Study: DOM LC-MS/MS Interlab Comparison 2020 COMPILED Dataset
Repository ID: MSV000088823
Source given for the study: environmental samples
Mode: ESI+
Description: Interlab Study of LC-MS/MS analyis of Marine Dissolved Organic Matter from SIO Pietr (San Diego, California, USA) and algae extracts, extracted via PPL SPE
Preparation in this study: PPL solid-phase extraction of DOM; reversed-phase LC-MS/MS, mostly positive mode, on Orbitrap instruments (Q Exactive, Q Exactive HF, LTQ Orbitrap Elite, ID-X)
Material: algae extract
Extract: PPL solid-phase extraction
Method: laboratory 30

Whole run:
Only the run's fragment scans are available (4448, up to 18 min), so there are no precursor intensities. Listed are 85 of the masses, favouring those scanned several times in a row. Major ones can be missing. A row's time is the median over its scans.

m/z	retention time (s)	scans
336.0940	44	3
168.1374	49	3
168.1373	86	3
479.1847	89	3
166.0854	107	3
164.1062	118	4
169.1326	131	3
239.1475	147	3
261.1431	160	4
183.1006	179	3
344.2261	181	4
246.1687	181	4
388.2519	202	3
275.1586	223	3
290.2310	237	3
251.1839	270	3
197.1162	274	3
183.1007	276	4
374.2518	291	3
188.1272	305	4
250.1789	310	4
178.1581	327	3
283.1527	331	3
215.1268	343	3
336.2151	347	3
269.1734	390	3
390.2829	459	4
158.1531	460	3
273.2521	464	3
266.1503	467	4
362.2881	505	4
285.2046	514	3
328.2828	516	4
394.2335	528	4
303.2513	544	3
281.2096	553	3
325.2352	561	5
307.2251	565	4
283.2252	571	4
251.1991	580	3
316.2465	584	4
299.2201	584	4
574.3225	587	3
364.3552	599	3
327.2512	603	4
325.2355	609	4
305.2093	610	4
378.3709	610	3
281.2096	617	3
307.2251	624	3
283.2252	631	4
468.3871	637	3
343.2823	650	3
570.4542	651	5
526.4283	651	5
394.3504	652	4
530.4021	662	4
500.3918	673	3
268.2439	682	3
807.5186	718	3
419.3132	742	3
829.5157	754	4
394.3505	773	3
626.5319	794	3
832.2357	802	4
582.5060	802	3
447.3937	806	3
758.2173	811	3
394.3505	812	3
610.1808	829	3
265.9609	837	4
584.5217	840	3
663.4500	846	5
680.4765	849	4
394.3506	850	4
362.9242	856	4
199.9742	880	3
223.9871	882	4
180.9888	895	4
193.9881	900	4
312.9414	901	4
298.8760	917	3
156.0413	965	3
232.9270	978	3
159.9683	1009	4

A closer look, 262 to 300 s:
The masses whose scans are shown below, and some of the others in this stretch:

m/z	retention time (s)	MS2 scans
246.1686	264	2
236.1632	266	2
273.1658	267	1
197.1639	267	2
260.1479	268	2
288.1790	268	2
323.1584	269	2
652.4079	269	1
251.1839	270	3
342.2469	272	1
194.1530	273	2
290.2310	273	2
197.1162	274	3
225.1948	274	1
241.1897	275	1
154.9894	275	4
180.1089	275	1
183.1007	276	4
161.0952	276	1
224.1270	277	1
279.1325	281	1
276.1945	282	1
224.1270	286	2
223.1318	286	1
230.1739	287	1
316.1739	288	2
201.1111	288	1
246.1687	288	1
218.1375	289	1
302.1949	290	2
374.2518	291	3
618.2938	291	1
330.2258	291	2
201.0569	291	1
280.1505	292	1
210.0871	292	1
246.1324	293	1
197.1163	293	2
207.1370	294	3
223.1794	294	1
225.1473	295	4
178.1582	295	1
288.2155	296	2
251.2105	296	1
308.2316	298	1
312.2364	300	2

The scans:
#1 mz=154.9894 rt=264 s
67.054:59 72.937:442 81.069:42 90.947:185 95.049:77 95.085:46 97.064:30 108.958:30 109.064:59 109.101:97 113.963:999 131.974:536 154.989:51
Reads as inorganic or metal-containing ion.

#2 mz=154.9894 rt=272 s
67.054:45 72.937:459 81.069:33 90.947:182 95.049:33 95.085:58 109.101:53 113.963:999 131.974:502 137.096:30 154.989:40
Reads as inorganic or metal-containing ion.

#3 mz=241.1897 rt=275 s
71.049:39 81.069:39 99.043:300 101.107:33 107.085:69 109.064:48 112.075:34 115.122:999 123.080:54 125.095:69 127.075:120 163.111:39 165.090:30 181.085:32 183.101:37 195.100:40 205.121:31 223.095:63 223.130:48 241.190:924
Ion formula C13H25N2O2+; adduct and structure open.
Peak formulas, by exact mass:
- 241.190 C13H25N2O2+ precursor
- 127.075 C7H11O2+
- 125.095 C8H13O+
- 123.080 C8H11O+
- 115.122 C6H15N2+
- 109.064 C7H9O+
- 107.085 C8H11+
- 99.043 C5H7O2+

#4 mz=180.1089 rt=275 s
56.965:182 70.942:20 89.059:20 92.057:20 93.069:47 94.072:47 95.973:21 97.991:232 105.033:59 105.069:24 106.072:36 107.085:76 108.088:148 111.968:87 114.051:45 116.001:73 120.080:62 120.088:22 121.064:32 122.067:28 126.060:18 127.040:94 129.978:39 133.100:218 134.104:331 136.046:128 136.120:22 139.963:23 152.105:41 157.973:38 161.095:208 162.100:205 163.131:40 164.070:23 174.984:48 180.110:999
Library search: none. No confident formula. Neutral losses: H2O to 162.100, CH2O2 to 134.104.

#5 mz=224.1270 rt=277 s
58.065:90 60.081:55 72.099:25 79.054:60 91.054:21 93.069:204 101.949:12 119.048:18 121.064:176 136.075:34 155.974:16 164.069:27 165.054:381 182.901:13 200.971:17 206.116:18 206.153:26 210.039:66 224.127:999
Ion formula C12H18NO3+; adduct and structure open.
Peak formulas, by exact mass:
- 224.127 C12H18NO3+ precursor
- 206.116 C12H16NO2+
- 165.054 C9H9O3+
- 164.069 C9H10NO2+
- 136.075 C8H10NO+
- 121.064 C8H9O+
- 119.048 C8H7O+
- 93.069 C7H9+
- 91.054 C7H7+
- 79.054 C6H7+
- 60.081 C3H10N+
- 58.065 C3H8N+

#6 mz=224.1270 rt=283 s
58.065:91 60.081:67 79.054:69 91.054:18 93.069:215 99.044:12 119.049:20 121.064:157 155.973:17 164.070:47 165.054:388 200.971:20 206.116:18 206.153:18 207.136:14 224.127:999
Ion formula C12H18NO3+; adduct and structure open.
Peak formulas, by exact mass:
- 224.127 C12H18NO3+ precursor
- 206.116 C12H16NO2+
- 165.054 C9H9O3+
- 164.070 C9H10NO2+
- 121.064 C8H9O+
- 119.049 C8H7O+
- 93.069 C7H9+
- 91.054 C7H7+
- 79.054 C6H7+
- 60.081 C3H10N+
- 58.065 C3H8N+

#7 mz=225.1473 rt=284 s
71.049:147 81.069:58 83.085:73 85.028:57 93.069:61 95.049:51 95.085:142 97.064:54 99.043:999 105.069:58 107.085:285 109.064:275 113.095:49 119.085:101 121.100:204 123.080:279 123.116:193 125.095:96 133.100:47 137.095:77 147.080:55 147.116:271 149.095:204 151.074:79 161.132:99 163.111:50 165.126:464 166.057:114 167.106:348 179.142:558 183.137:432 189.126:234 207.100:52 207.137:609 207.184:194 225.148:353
Ion formula C13H21O3+; adduct and structure open.
Peak formulas, by exact mass:
- 225.148 C13H21O3+ precursor
- 207.137 C13H19O2+
- 189.126 C13H17O+
- 183.137 C11H19O2+
- 179.142 C12H19O+
- 167.106 C10H15O2+
- 165.126 C11H17O+
- 163.111 C11H15O+
- 161.132 C12H17+
- 151.074 C9H11O2+
- 149.095 C10H13O+
- 147.116 C11H15+
- 147.080 C10H11O+
- 137.095 C9H13O+
- 133.100 C10H13+
- 125.095 C8H13O+
- 123.116 C9H15+
- 123.080 C8H11O+
- 121.100 C9H13+
- 119.085 C9H11+
- 113.095 C7H13O+
- 109.064 C7H9O+
- 107.085 C8H11+
- 105.069 C8H9+
- 99.043 C5H7O2+
- 97.064 C6H9O+
- 95.085 C7H11+
- 95.049 C6H7O+
- 93.069 C7H9+
- 85.028 C4H5O2+
- 83.085 C6H11+
- 81.069 C6H9+
- 71.049 C4H7O+

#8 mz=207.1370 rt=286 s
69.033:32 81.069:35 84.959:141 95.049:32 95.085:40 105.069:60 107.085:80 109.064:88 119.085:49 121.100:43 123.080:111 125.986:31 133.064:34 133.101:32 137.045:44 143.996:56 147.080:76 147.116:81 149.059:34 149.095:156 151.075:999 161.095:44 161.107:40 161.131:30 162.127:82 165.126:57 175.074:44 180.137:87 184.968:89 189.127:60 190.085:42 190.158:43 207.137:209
Ion formula C13H19O2+; adduct and structure open.
Peak formulas, by exact mass:
- 207.137 C13H19O2+ precursor
- 189.127 C13H17O+
- 165.126 C11H17O+
- 161.095 C11H13O+
- 151.075 C9H11O2+
- 149.095 C10H13O+
- 147.116 C11H15+
- 147.080 C10H11O+
- 123.080 C8H11O+
- 121.100 C9H13+
- 119.085 C9H11+
- 109.064 C7H9O+
- 107.085 C8H11+
- 105.069 C8H9+

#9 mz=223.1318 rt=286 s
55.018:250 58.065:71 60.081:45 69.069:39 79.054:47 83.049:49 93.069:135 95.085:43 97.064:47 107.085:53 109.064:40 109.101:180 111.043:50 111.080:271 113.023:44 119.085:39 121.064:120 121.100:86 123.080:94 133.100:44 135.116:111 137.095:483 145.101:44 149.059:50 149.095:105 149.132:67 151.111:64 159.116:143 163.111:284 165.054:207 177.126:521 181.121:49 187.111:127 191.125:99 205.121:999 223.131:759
Ion formula C13H19O3+; adduct and structure open.
Peak formulas, by exact mass:
- 223.131 C13H19O3+ precursor
- 205.121 C13H17O2+
- 187.111 C13H15O+
- 181.121 C11H17O2+
- 177.126 C12H17O+
- 165.054 C9H9O3+
- 163.111 C11H15O+
- 159.116 C12H15+
- 151.111 C10H15O+
- 149.132 C11H17+
- 149.095 C10H13O+
- 149.059 C9H9O2+
- 145.101 C11H13+
- 137.095 C9H13O+
- 135.116 C10H15+
- 133.100 C10H13+
- 123.080 C8H11O+
- 121.100 C9H13+
- 121.064 C8H9O+
- 113.023 C5H5O3+
- 111.080 C7H11O+
- 111.043 C6H7O2+
- 109.101 C8H13+
- 109.064 C7H9O+
- 107.085 C8H11+
- 97.064 C6H9O+
- 95.085 C7H11+
- 93.069 C7H9+
- 83.049 C5H7O+
- 79.054 C6H7+
- 55.018 C3H3O+

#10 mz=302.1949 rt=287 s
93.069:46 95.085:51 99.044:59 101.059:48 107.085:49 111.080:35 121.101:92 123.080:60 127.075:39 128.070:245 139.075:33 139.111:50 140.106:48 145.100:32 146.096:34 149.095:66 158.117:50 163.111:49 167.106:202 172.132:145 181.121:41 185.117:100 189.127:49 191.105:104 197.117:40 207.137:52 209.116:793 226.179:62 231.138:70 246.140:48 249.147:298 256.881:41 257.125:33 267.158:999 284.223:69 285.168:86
Ion formula C15H28NO5+; adduct and structure open.
Peak formulas, by exact mass:
- 285.168 C15H25O5+
- 267.158 C15H23O4+
- 249.147 C15H21O3+
- 226.179 C13H24NO2+
- 209.116 C12H17O3+
- 207.137 C13H19O2+
- 197.117 C11H17O3+
- 191.105 C12H15O2+
- 189.127 C13H17O+
- 185.117 C10H17O3+
- 181.121 C11H17O2+
- 172.132 C9H18NO2+
- 167.106 C10H15O2+
- 163.111 C11H15O+
- 158.117 C8H16NO2+
- 149.095 C10H13O+
- 139.111 C9H15O+
- 123.080 C8H11O+
- 121.101 C9H13+
- 107.085 C8H11+
- 101.059 C5H9O2+
- 99.044 C5H7O2+
- 95.085 C7H11+
- 93.069 C7H9+

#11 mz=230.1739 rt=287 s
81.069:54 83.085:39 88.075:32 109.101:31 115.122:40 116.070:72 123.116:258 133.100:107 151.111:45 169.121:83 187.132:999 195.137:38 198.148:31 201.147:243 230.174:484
Ion formula C12H24NO3+; adduct and structure open.
Peak formulas, by exact mass:
- 230.174 C12H24NO3+ precursor
- 201.147 C11H21O3+
- 187.132 C10H19O3+
- 169.121 C10H17O2+
- 151.111 C10H15O+
- 133.100 C10H13+
- 123.116 C9H15+
- 116.070 C5H10NO2+
- 81.069 C6H9+

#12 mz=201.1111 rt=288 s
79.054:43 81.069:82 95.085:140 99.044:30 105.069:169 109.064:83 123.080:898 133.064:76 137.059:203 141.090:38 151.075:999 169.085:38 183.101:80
Ion C10H17O4+, likely [M+H]+ of C10H16O4; structure open.
Peak formulas, by exact mass:
- 183.101 C10H15O3+
- 151.075 C9H11O2+
- 137.059 C8H9O2+
- 133.064 C9H9O+
- 123.080 C8H11O+
- 109.064 C7H9O+
- 105.069 C8H9+
- 95.085 C7H11+
- 81.069 C6H9+
- 79.054 C6H7+
Possible structures for C10H16O4 [M+H]+ (probability):
- 0.13 COC(=O)C1C(CC=O)CC(O)C1C
- 0.05 COC(=O)C1CC2CCC1C(O)C2O
- 0.04 2-(4-methoxycarbonylcyclohexyl)acetic acid, COC(=O)C1CCC(CC(=O)O)CC1
- 0.03 methyl 5-(5-oxooxolan-2-yl)pentanoate, COC(=O)CCCCC1CCC(=O)O1
- 0.75 none of these

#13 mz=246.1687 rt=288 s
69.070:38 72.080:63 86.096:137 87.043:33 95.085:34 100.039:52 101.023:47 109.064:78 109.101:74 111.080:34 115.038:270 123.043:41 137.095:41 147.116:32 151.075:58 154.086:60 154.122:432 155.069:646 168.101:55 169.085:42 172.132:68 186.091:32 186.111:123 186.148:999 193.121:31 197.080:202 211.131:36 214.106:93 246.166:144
Ion formula C12H24NO4+; adduct and structure open.
Peak formulas, by exact mass:
- 246.166 C12H24NO4+ precursor
- 186.148 C10H20NO2+
- 186.111 C9H16NO3+
- 172.132 C9H18NO2+
- 169.085 C9H13O3+
- 168.101 C9H14NO2+
- 154.122 C9H16NO+
- 151.075 C9H11O2+
- 137.095 C9H13O+
- 123.043 C7H7O2+
- 115.038 C5H7O3+
- 109.101 C8H13+
- 109.064 C7H9O+
- 101.023 C4H5O3+
- 100.039 C4H6NO2+
- 86.096 C5H12N+
- 72.080 C4H10N+

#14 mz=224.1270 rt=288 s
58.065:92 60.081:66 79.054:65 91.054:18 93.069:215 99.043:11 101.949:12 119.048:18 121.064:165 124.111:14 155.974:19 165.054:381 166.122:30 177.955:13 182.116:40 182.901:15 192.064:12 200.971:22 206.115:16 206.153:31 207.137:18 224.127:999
Ion formula C12H18NO3+; adduct and structure open.
Peak formulas, by exact mass:
- 224.127 C12H18NO3+ precursor
- 182.116 C10H16NO2+
- 166.122 C10H16NO+
- 165.054 C9H9O3+
- 121.064 C8H9O+
- 119.048 C8H7O+
- 93.069 C7H9+
- 91.054 C7H7+
- 79.054 C6H7+
- 60.081 C3H10N+
- 58.065 C3H8N+

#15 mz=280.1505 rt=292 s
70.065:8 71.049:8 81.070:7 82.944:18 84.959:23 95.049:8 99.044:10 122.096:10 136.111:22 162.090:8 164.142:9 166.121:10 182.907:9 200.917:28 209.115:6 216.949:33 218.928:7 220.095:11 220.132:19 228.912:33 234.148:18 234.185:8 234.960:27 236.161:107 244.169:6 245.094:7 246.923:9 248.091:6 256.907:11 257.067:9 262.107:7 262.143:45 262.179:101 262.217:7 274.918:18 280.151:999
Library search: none. No confident formula. Neutral losses: CO2 to 236.161. Low-mass fragments fit 166.121 C10H16NO+, 164.142 C11H18N+, 136.111 C9H14N+, 122.096 C8H12N+, 99.044 C5H7O2+, 95.049 C6H7O+, 81.070 C6H9+, 71.049 C4H7O+, 70.065 C4H8N+.

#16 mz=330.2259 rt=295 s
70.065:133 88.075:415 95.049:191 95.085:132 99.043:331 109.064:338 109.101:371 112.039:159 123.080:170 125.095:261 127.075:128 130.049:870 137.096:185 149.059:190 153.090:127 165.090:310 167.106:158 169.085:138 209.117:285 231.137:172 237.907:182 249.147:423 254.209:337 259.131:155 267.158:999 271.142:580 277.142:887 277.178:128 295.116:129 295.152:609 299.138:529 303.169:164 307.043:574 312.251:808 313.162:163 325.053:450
Tentative composition C17H32NO5+.
Peak formulas, by exact mass:
- 277.178 C17H25O3+
- 267.158 C15H23O4+
- 249.147 C15H21O3+
- 231.137 C15H19O2+
- 169.085 C9H13O3+
- 167.106 C10H15O2+
- 165.090 C10H13O2+
- 153.090 C9H13O2+
- 149.059 C9H9O2+
- 137.096 C9H13O+
- 130.049 C5H8NO3+
- 127.075 C7H11O2+
- 125.095 C8H13O+
- 123.080 C8H11O+
- 112.039 C5H6NO2+
- 109.101 C8H13+
- 109.064 C7H9O+
- 99.043 C5H7O2+
- 95.085 C7H11+
- 95.049 C6H7O+
- 88.075 C4H10NO+
- 70.065 C4H8N+

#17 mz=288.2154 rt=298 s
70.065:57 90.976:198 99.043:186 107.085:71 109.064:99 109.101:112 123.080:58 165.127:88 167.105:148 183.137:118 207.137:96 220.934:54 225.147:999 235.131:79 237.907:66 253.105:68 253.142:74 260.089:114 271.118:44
Ion C15H30NO4+, likely [M+NH4]+ of C15H26O4; structure open.
Peak formulas, by exact mass:
- 225.147 C13H21O3+
- 207.137 C13H19O2+
- 183.137 C11H19O2+
- 123.080 C8H11O+
- 109.101 C8H13+
- 109.064 C7H9O+
- 107.085 C8H11+
- 99.043 C5H7O2+

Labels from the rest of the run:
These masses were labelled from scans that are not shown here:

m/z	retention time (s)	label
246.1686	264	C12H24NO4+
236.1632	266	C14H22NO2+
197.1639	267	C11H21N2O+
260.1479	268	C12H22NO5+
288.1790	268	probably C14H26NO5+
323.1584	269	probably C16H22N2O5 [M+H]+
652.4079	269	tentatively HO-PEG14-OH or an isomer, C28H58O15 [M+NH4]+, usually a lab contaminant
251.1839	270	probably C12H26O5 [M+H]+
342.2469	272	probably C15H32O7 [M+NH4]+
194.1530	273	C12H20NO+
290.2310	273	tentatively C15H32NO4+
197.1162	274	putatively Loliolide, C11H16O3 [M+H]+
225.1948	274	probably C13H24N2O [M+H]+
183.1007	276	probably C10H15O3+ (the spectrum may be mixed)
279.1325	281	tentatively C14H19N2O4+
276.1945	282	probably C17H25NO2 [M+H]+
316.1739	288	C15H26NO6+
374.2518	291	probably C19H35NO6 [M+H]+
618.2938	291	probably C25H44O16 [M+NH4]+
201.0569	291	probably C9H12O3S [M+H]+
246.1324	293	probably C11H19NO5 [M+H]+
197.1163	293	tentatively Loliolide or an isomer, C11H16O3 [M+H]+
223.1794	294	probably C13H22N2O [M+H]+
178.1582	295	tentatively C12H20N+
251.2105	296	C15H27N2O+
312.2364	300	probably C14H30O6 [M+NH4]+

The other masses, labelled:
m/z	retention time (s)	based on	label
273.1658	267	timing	probably [M+Na]+ of the molecule that gives 251.1839 (C12H26O5)
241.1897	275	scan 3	C13H25N2O2+
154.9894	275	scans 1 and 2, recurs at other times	probably an inorganic or metal-containing ion (perhaps background, or a peak's tail)
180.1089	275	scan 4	unlabelled
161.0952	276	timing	probably [M+H-2H2O]+ of the molecule that gives 197.1162 (putatively Loliolide)
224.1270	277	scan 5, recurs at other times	C12H18NO3+ (perhaps background, or a peak's tail)
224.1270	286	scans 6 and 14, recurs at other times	C12H18NO3+ (perhaps background, or a peak's tail)
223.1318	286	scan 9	C13H19O3+
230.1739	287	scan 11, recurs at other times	C12H24NO3+ (perhaps background, or a peak's tail)
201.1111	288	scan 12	probably C10H16O4 [M+H]+
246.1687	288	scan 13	C12H24NO4+
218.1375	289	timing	probably [M+NH4]+ of the molecule that gives 201.1111 (C10H16O4)
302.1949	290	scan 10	C15H28NO5+
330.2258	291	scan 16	tentatively C17H32NO5+
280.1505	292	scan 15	unlabelled
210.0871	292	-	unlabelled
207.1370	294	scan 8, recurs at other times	C13H19O2+ (perhaps background, or a peak's tail)
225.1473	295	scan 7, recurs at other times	C13H21O3+ (perhaps background, or a peak's tail)
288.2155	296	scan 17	probably C15H26O4 [M+NH4]+
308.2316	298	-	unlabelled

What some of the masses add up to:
- At 270 s, 2 masses probably come from one molecule, C12H26O5: 251.1839 [M+H]+ and 273.1658 [M+Na]+.
- At 274 s, 2 masses probably come from one molecule, putatively Loliolide (C11H16O3): 197.1162 [M+H]+ and 161.0952 [M+H-2H2O]+.
- At 288 s, 2 masses probably come from one molecule, C10H16O4: 201.1111 [M+H]+ and 218.1375 [M+NH4]+.